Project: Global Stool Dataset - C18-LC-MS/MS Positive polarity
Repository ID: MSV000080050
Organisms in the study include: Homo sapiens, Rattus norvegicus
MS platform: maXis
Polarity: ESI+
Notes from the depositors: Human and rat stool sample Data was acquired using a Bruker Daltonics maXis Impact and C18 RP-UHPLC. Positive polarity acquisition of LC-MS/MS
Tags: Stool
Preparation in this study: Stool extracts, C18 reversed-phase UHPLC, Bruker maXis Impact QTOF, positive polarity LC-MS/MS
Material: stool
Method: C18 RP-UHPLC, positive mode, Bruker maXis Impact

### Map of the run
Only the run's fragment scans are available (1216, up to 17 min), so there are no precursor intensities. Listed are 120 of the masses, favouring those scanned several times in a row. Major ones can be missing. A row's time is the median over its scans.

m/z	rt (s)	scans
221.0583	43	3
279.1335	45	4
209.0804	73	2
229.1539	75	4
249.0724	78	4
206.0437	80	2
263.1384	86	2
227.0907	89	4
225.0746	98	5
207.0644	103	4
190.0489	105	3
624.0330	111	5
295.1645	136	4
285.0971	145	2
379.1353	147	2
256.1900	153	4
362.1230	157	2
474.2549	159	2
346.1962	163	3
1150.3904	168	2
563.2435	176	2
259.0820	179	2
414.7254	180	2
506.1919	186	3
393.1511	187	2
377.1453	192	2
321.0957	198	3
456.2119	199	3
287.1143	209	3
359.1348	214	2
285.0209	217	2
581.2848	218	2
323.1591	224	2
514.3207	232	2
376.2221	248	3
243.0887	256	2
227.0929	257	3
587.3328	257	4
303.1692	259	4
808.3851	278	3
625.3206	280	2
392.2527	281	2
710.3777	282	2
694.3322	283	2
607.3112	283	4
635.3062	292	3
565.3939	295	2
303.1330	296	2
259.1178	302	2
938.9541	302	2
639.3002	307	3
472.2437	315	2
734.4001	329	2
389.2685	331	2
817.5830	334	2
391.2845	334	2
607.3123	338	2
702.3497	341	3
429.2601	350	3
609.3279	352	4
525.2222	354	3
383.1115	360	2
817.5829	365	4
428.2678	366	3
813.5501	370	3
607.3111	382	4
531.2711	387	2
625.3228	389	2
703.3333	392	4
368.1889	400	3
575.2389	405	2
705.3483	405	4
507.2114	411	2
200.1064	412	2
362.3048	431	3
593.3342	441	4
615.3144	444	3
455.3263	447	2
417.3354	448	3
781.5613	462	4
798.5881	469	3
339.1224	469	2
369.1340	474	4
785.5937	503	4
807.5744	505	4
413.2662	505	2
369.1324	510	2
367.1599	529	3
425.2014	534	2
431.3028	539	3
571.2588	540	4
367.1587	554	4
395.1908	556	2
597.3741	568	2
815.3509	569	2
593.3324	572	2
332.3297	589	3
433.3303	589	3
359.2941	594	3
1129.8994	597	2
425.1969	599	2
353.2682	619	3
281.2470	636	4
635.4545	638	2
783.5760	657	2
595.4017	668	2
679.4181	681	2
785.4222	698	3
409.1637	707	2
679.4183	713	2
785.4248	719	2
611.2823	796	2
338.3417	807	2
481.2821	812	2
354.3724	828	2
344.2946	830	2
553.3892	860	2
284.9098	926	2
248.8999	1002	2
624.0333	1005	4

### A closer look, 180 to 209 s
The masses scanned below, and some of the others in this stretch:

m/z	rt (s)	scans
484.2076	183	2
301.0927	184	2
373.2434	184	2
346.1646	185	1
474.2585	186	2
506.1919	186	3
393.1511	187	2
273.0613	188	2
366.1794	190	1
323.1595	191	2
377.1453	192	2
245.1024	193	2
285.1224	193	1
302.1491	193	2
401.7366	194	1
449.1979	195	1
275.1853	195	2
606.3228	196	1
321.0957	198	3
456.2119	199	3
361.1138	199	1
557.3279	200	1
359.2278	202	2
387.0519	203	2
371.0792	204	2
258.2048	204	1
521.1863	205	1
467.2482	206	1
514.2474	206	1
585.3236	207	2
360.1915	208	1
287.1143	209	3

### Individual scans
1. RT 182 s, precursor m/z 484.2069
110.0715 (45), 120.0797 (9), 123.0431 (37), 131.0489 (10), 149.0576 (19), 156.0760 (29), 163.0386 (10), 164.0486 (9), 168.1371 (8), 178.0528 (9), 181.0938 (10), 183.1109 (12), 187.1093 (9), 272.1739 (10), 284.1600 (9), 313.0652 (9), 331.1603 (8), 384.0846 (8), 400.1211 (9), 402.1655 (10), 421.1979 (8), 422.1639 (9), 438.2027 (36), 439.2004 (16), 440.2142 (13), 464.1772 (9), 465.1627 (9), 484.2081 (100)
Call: Ion formula probably C25H30N3O7+. Estimated probability 0.54.
Annotated peaks: 110.0715 C5H8N3+ | 120.0797 C8H10N+ | 123.0431 C7H7O2+ | 131.0489 C9H7O+ | 149.0576 C7H7N3O+• | 156.0760 C6H10N3O2+ | 163.0386 C9H7O3+ | 168.1371 C10H18NO+ | 187.1093 C11H13N3+• | 272.1739 C16H22N3O+ | 284.1600 C13H22N3O4+ | 331.1603 C15H25NO7+• | 421.1979 C24H27N3O4+• | 440.2142 C24H30N3O5+ (CO2 lost) | 484.2081 C25H30N3O7+ precursor

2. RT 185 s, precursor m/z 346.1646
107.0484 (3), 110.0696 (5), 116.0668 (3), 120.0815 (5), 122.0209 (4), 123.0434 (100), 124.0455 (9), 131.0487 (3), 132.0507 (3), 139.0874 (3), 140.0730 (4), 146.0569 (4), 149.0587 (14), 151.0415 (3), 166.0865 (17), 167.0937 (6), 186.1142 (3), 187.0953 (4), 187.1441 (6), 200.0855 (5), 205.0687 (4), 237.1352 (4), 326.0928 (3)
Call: The ion is C19H24NO5+. Estimated probability 1.00.
Annotated peaks: 123.0434 C7H7O2+ | 149.0587 C9H9O2+

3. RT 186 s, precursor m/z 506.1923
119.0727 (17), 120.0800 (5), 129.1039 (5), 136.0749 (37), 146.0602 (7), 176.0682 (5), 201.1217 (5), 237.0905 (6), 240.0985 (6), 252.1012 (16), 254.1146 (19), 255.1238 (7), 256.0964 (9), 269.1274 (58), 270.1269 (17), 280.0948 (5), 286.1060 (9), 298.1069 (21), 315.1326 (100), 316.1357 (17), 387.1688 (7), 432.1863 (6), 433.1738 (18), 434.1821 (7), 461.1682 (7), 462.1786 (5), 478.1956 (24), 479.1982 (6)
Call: C27H28N3O7+; most likely C27H27N3O7 as [M+H]+. No structure assigned. Estimated probability 0.98. Likely class: Carboxylic acids and derivatives.
Chance of each structure for C27H27N3O7 [M+H]+: NC1Cc2ccc(O)c(c2)Oc2ccc(cc2)CC(C(=O)O)NC(=O)C(Cc2ccc(O)cc2)NC1=O (in silico), p=0.14 | NC1Cc2ccc(cc2)Oc2cc(ccc2O)CC(C(=O)O)N=C(O)C(Cc2ccc(O)cc2)N=C1O (in silico), p=0.03 | something else, p=0.83
Annotated peaks: 119.0727 C8H9N+• | 120.0800 C8H10N+ | 136.0749 C8H10NO+ | 146.0602 C9H8NO+ | 201.1217 C9H17N2O3+ | 237.0905 C16H13O2+ | 252.1012 C16H14NO2+ | 254.1146 C13H18O5+• | 256.0964 C15H14NO3+ | 269.1274 C16H17N2O2+ | 270.1269 C20H16N+ | 280.0948 C17H14NO3+ | 286.1060 C16H16NO4+ | 298.1069 C17H16NO4+ | 315.1326 C17H19N2O4+ | 387.1688 C24H23N2O3+ | 433.1738 C25H25N2O5+ (C2H3NO2 lost) | 461.1682 C26H25N2O6+ (CH3NO lost) | 478.1956 C26H28N3O6+ (CO lost)

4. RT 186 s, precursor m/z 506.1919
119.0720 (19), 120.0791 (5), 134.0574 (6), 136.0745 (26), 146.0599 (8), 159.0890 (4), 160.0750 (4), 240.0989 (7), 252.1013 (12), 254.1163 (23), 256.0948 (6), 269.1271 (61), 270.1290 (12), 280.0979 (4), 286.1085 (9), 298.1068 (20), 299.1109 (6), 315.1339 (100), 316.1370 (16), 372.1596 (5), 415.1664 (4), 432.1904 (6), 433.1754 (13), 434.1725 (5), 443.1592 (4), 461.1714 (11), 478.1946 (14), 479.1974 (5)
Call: C27H28N3O7+; most likely C27H27N3O7 as [M+H]+. No structure assigned. Estimated probability 0.99. Likely class: Carboxylic acids and derivatives.
Chance of each structure for C27H27N3O7 [M+H]+: NC1Cc2ccc(O)c(c2)Oc2ccc(cc2)CC(C(=O)O)NC(=O)C(Cc2ccc(O)cc2)NC1=O (in silico), p=0.14 | NC1Cc2ccc(cc2)Oc2cc(ccc2O)CC(C(=O)O)N=C(O)C(Cc2ccc(O)cc2)N=C1O (in silico), p=0.03 | something else, p=0.83
Annotated peaks: 119.0720 C8H9N+• | 136.0745 C8H10NO+ | 146.0599 C9H8NO+ | 160.0750 C10H10NO+ | 252.1013 C16H14NO2+ | 254.1163 C16H16NO2+ | 256.0948 C15H14NO3+ | 269.1271 C16H17N2O2+ | 298.1068 C17H16NO4+ | 315.1339 C17H19N2O4+ | 432.1904 C25H26N3O4+ (C2H2O3 lost) | 433.1754 C25H25N2O5+ (C2H3NO2 lost) | 443.1592 C26H23N2O5+ (CH5NO2 lost) | 478.1946 C26H28N3O6+ (CO lost)

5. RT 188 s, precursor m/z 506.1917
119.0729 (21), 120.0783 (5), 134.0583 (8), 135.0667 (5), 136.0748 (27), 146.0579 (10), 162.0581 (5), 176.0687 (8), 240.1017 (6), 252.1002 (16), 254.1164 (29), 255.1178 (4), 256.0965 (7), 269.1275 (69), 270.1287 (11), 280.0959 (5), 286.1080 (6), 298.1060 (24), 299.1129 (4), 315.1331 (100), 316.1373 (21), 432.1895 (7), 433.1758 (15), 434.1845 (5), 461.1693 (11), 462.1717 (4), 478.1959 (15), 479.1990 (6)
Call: C27H28N3O7+; most likely C27H27N3O7 as [M+H]+. No structure assigned. Estimated probability 0.99. Likely class: Carboxylic acids and derivatives.
Chance of each structure for C27H27N3O7 [M+H]+: NC1Cc2ccc(O)c(c2)Oc2ccc(cc2)CC(C(=O)O)NC(=O)C(Cc2ccc(O)cc2)NC1=O (in silico), p=0.14 | NC1Cc2ccc(cc2)Oc2cc(ccc2O)CC(C(=O)O)N=C(O)C(Cc2ccc(O)cc2)N=C1O (in silico), p=0.03 | something else, p=0.83
Annotated peaks: 119.0729 C8H9N+• | 136.0748 C8H10NO+ | 240.1017 C15H14NO2+ | 252.1002 C16H14NO2+ | 254.1164 C16H16NO2+ | 256.0965 C15H14NO3+ | 269.1275 C16H17N2O2+ | 280.0959 C17H14NO3+ | 298.1060 C17H16NO4+ | 315.1331 C17H19N2O4+ | 432.1895 C25H26N3O4+ (C2H2O3 lost) | 433.1758 C25H25N2O5+ (C2H3NO2 lost) | 461.1693 C26H25N2O6+ (CH3NO lost) | 478.1959 C26H28N3O6+ (CO lost)

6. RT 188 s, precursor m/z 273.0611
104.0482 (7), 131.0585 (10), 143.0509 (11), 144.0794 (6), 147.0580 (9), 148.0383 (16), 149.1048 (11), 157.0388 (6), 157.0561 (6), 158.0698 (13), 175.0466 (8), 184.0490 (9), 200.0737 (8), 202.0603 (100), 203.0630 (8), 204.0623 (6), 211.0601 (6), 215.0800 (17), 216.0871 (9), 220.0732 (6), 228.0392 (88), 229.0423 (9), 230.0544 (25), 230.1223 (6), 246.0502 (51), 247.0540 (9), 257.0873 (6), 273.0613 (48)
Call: C12H9N4O4+; most likely C12H8N4O4 as [M+H]+. No structure assigned. Estimated probability 0.94. Likely class: Pteridines and derivatives.
Chance of each structure for C12H8N4O4 [M+H]+: 10-methyl-2,4-dioxobenzo[g]pteridine-7-carboxylic acid, Cn1c2nc(=O)[nH]c(=O)c-2nc2cc(C(=O)O)ccc21, p=0.25 | 7-methyl-2,4-dioxo-1H-benzo[g]pteridine-8-carboxylic acid, Cc1cc2nc3c(=O)[nH]c(=O)[nH]c3nc2cc1C(=O)O, p=0.18 | 8-methyl-2,4-dioxo-1H-benzo[g]pteridine-7-carboxylic acid, Cc1cc2nc3[nH]c(=O)[nH]c(=O)c3nc2cc1C(=O)O, p=0.11 | 4-(2,6-dioxo-3,5-dihydropurin-8-yl)benzoic acid, O=C1NC(=O)C2N=C(c3ccc(C(=O)O)cc3)N=C2N1, p=0.05 | something else, p=0.41
Annotated peaks: 104.0482 C7H6N+ | 148.0383 C8H6NO2+ | 157.0388 C9H5N2O+ | 158.0698 C9H8N3+ | 184.0490 C10H6N3O+ (C2H3NO3 lost) | 202.0603 C10H8N3O2+ (C2HNO2 lost) | 211.0601 C11H7N4O+ (CH2O3 lost) | 228.0392 C11H6N3O3+ (CH3NO lost) | 230.0544 C11H8N3O3+ (HNCO lost) | 246.0502 C11H8N3O4+ (HCN lost) | 273.0613 C12H9N4O4+ precursor

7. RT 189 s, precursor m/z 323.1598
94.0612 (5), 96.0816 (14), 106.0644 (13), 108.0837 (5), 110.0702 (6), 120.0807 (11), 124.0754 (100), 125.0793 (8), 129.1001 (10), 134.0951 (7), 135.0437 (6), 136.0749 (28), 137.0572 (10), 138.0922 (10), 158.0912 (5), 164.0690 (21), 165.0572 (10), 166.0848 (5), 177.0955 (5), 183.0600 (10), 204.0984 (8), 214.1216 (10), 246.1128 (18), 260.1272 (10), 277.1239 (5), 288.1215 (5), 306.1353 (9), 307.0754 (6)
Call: The ion is C16H23N2O5+. Estimated probability 0.98.
Annotated peaks: 106.0644 C7H8N+ | 120.0807 C8H10N+ | 124.0754 C7H10NO+ | 134.0951 C9H12N+ | 135.0437 C8H7O2+ | 136.0749 C8H10NO+ | 164.0690 C9H10NO2+ | 166.0848 C9H12NO2+ | 214.1216 C14H16NO+ | 260.1272 C15H18NO3+ (CH5NO2 lost) | 288.1215 C16H18NO4+ (H2O + NH3 lost)

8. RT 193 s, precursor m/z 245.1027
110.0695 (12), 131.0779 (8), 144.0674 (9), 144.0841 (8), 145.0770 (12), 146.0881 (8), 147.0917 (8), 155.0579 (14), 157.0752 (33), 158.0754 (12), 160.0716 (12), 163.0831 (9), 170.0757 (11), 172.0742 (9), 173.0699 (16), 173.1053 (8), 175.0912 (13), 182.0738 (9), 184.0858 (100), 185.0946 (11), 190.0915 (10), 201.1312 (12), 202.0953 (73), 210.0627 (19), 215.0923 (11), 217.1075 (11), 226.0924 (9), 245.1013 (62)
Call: Ion formula probably C12H13N4O2+.

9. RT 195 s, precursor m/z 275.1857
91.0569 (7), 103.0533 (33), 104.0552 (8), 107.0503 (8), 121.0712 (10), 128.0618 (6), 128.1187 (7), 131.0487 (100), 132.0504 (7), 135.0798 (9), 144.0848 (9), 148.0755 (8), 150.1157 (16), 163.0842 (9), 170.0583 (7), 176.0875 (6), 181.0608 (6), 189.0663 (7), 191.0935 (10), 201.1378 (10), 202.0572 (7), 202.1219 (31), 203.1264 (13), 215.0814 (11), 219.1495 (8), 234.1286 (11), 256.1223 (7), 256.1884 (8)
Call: Tentative formulas, best first: C15H23N4O+, score 0.46.

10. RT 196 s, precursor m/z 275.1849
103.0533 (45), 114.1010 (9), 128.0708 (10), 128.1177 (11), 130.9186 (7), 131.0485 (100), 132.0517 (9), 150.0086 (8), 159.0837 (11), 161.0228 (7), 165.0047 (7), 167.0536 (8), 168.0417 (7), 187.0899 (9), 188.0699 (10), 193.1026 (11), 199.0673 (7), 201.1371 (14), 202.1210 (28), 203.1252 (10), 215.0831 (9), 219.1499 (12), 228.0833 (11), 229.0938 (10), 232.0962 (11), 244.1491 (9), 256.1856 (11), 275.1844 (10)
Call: Low-mass fragments fit 128.1177 C6H14N3+.

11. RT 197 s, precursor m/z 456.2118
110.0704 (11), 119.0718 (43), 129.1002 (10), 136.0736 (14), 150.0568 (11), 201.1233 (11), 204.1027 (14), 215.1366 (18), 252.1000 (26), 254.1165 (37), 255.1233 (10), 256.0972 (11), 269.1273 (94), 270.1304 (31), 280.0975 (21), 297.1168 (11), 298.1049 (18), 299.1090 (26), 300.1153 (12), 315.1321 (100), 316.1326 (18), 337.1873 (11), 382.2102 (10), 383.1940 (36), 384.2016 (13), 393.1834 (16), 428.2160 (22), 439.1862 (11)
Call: C24H30N3O6+; most likely C24H29N3O6 as [M+H]+. No structure assigned. Estimated probability 0.83. Likely class: Carboxylic acids and derivatives.
Chance of each structure for C24H29N3O6 [M+H]+: Renieramide, CC(C)CC1NC(=O)C(N)Cc2ccc(O)c(c2)Oc2ccc(cc2)CC(C(=O)O)NC1=O, p=0.50 | CCC(C)C1NC(=O)C(N)Cc2ccc(O)c(c2)Oc2ccc(cc2)CC(C(=O)O)NC1=O (in silico), p=0.03 | something else, p=0.47
Annotated peaks: 110.0704 C5H8N3+ | 119.0718 C8H9N+• | 201.1233 C9H17N2O3+ | 252.1000 C16H14NO2+ | 254.1165 C16H16NO2+ | 255.1233 C16H17NO2+• | 269.1273 C16H17N2O2+ | 298.1049 C17H16NO4+ | 299.1090 C12H17N3O6+• | 315.1321 C17H19N2O4+ | 337.1873 C18H27NO5+• | 382.2102 C22H28N3O3+ (C2H2O3 lost) | 383.1940 C22H27N2O4+ (C2H3NO2 lost) | 384.2016 C22H28N2O4+• | 428.2160 C23H30N3O5+ (CO lost) | 439.1862 C24H27N2O6+ (NH3 lost)

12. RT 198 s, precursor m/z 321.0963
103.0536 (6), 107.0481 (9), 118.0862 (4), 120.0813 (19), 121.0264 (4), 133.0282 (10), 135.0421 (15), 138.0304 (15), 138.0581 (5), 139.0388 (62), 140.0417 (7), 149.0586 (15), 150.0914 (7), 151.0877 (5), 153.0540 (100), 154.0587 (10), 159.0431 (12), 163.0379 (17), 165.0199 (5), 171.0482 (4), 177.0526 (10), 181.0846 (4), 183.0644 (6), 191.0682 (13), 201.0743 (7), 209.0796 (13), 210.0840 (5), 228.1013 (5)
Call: Mass differences fit C6H10O5 to 159.0431. Low-mass fragments fit 153.0540 C8H9O3+, 150.0914 C9H12NO+, 139.0388 C7H7O3+, 103.0536 C8H7+. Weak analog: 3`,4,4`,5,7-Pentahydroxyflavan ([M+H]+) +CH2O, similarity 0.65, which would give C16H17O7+.

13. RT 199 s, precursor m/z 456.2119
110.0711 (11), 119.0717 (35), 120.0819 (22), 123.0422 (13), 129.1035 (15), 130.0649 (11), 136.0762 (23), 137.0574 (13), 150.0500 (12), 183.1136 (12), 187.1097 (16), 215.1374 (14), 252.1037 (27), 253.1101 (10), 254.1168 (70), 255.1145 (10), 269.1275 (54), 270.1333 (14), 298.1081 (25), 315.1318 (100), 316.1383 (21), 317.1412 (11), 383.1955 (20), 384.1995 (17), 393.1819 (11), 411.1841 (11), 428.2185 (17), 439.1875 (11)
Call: Tentatively Renieramide, CC(C)CC1NC(=O)C(N)Cc2ccc(O)c(c2)Oc2ccc(cc2)CC(C(=O)O)NC1=O or a related isomer (C24H29N3O6, [M+H]+). Estimated probability 0.50.
Chance of each structure for C24H29N3O6 [M+H]+: Renieramide, CC(C)CC1NC(=O)C(N)Cc2ccc(O)c(c2)Oc2ccc(cc2)CC(C(=O)O)NC1=O, p=0.40 | something else, p=0.60
Annotated peaks: 110.0711 C5H8N3+ | 119.0717 C8H9N+• | 123.0422 C5H5N3O+• | 130.0649 C9H8N+ | 137.0574 C6H7N3O+• | 150.0500 C3H8N3O4+ | 187.1097 C11H13N3+• | 215.1374 C10H19N2O3+ | 254.1168 C16H16NO2+ | 269.1275 C16H17N2O2+ | 315.1318 C17H19N2O4+ | 383.1955 C22H27N2O4+ (C2H3NO2 lost)

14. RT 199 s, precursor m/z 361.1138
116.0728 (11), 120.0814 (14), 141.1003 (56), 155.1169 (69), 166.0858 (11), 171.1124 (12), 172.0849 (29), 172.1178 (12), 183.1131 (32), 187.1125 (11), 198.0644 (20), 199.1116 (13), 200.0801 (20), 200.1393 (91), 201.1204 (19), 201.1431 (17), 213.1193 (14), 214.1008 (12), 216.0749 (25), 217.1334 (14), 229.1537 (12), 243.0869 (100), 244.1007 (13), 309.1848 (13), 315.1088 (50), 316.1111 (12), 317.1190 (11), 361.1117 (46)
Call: Low-mass fragments fit 172.1178 C6H14N5O+.

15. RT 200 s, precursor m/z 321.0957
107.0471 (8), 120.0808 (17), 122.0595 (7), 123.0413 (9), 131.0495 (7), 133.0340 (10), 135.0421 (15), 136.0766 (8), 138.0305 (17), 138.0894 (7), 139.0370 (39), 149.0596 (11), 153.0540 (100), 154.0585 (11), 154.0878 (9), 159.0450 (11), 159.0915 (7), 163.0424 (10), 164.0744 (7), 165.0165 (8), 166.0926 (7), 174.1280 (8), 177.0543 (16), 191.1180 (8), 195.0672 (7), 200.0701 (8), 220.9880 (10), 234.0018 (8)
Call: Low-mass fragments fit 159.0915 C10H11N2+, 153.0540 C8H9O3+, 122.0595 C7H8NO+, 120.0808 C8H10N+. Often a marker: 120.0808 (phenylalanine immonium); isomers are possible.

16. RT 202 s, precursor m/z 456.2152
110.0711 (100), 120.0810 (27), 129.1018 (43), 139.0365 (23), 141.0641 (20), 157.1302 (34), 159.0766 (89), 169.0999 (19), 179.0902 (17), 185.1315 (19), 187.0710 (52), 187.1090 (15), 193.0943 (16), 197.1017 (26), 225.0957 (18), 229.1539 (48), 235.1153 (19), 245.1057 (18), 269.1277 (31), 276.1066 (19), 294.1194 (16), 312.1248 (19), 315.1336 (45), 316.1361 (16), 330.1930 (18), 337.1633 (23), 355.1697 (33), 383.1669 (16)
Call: Low-mass fragments fit 169.0999 C13H13+, 129.1018 C6H13N2O+, 120.0810 C8H10N+. Often a marker: 120.0810 (phenylalanine immonium); isomers are possible.

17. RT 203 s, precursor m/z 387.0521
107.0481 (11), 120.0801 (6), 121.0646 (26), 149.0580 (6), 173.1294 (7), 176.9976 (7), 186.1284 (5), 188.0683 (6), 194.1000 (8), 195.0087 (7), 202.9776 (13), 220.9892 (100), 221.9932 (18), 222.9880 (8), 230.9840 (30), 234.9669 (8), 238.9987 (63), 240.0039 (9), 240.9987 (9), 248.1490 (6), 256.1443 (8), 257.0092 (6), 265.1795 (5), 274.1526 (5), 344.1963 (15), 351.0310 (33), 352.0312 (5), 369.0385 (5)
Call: Mass differences fit 2 H2O to 351.0310. Low-mass fragments fit 121.0646 C8H9O+, 120.0801 C8H10N+.

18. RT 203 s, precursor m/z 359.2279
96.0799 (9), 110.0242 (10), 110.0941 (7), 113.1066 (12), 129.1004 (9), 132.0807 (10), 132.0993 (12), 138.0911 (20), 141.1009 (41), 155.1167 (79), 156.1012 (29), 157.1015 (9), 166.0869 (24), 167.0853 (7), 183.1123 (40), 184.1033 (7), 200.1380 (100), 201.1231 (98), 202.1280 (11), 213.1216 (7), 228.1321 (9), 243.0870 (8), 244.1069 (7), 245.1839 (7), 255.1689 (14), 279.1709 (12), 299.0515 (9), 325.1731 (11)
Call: Tentatively Asn-Ile-Leu, CCC(C)C(NC(=O)C(N)CC(N)=O)C(=O)NC(CC(C)C)C(=O)O or a related isomer (C16H30N4O5, [M+H]+). Estimated probability 0.51. Likely class: Polypeptides.
Annotated peaks: 96.0799 C6H10N+ | 113.1066 C6H13N2+ | 132.0807 C9H10N+ | 138.0911 C8H12NO+ | 141.1009 C7H13N2O+ | 155.1167 C8H15N2O+ | 156.1012 C8H14NO2+ | 167.0853 C13H11+ | 183.1123 C9H15N2O2+ | 200.1380 C9H18N3O2+ | 201.1231 C9H17N2O3+ | 213.1216 C10H17N2O3+ | 228.1321 C10H18N3O3+ | 245.1839 C12H25N2O3+ | 255.1689 C13H23N2O3+

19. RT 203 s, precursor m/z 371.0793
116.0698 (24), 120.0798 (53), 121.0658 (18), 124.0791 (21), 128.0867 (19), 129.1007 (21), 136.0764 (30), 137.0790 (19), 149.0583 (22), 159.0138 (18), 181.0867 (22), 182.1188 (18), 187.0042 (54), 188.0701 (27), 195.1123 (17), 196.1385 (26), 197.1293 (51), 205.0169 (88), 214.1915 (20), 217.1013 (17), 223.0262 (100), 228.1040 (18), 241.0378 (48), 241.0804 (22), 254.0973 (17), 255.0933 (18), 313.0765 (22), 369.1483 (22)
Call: Low-mass fragments fit 120.0798 C8H10N+, 116.0698 C5H10NO2+. Often a marker: 120.0798 (phenylalanine immonium); isomers are possible.

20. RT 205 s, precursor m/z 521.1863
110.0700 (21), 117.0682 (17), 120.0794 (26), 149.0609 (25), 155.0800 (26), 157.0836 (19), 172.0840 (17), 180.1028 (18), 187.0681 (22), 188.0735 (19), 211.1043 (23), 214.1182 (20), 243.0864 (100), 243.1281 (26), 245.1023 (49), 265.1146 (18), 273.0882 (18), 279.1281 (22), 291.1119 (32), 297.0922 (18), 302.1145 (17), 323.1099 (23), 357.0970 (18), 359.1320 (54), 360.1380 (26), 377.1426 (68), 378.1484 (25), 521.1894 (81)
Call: Mass differences fit C6H10O5 to 359.1320. Low-mass fragments fit 110.0700 C5H8N3+. Often a marker: 110.0700 (histidine immonium); isomers are possible.

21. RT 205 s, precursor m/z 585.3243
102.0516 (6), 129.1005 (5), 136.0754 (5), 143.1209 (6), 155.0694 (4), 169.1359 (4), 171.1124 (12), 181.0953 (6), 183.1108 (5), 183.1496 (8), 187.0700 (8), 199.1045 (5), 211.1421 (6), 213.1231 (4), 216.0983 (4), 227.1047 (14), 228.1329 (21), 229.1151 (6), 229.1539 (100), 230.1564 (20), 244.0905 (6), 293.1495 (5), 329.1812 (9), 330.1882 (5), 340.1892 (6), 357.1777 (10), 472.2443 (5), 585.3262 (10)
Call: C26H45N6O9+; most likely C26H44N6O9 as [M+H]+. No structure assigned. Estimated probability 0.92. Likely class: Polypeptides.
Annotated peaks: 136.0754 C8H10NO+ | 155.0694 C8H11O3+ | 171.1124 C8H15N2O2+ | 187.0700 C7H11N2O4+ | 213.1231 C10H17N2O3+ | 227.1047 C15H15O2+ | 228.1329 C10H18N3O3+ | 229.1539 C11H21N2O3+ | 329.1812 C14H25N4O5+ | 357.1777 C17H27NO7+• | 472.2443 C25H34N3O6+ | 585.3262 C26H45N6O9+ precursor

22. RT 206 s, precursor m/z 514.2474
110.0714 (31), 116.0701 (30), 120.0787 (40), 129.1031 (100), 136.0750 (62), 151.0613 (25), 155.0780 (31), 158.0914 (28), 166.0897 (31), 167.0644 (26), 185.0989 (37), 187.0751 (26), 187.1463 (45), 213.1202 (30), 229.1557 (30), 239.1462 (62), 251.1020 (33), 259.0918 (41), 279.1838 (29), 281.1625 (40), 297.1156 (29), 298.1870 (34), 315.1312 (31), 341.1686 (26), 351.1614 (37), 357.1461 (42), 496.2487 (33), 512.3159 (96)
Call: Low-mass fragments fit 158.0914 C6H12N3O2+, 136.0750 C8H10NO+, 116.0701 C5H10NO2+. Often a marker: 136.0750 (tyrosine immonium); isomers are possible.

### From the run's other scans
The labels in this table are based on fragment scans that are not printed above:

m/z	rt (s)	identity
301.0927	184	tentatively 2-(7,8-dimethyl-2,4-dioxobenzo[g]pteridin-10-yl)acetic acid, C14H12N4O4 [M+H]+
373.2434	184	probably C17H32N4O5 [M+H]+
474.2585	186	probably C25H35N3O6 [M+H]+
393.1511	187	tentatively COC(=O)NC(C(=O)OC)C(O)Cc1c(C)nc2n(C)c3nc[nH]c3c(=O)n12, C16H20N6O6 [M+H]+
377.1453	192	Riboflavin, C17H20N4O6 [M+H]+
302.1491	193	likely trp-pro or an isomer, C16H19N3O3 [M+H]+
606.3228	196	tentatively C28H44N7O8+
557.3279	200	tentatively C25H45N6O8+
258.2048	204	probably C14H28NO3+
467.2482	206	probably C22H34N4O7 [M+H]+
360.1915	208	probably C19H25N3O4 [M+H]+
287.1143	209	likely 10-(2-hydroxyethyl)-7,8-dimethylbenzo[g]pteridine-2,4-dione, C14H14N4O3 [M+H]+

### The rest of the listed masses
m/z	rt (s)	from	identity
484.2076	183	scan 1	tentatively C25H30N3O7+
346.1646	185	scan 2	C19H24NO5+
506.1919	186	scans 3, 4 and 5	probably C27H27N3O7 [M+H]+
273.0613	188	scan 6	probably C12H8N4O4 [M+H]+
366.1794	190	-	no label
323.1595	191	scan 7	C16H23N2O5+
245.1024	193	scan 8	tentatively C12H13N4O2+
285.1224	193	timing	probably [M+H-NH3]+ of the molecule that gives 302.1491 (likely trp-pro or an isomer)
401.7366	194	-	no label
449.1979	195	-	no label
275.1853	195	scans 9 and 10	no label
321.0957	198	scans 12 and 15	no label
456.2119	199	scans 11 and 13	tentatively Renieramide or an isomer, C24H29N3O6 [M+H]+
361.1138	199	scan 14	no label
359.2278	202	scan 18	tentatively Asn-Ile-Leu or an isomer, C16H30N4O5 [M+H]+
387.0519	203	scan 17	no label
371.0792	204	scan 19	no label
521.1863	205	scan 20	no label
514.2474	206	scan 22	no label
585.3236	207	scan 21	probably C26H44N6O9 [M+H]+

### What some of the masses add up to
- At 193 s, 2 masses probably come from one molecule, likely trp-pro or an isomer (C16H19N3O3): 302.1491 [M+H]+ and 285.1224 [M+H-NH3]+.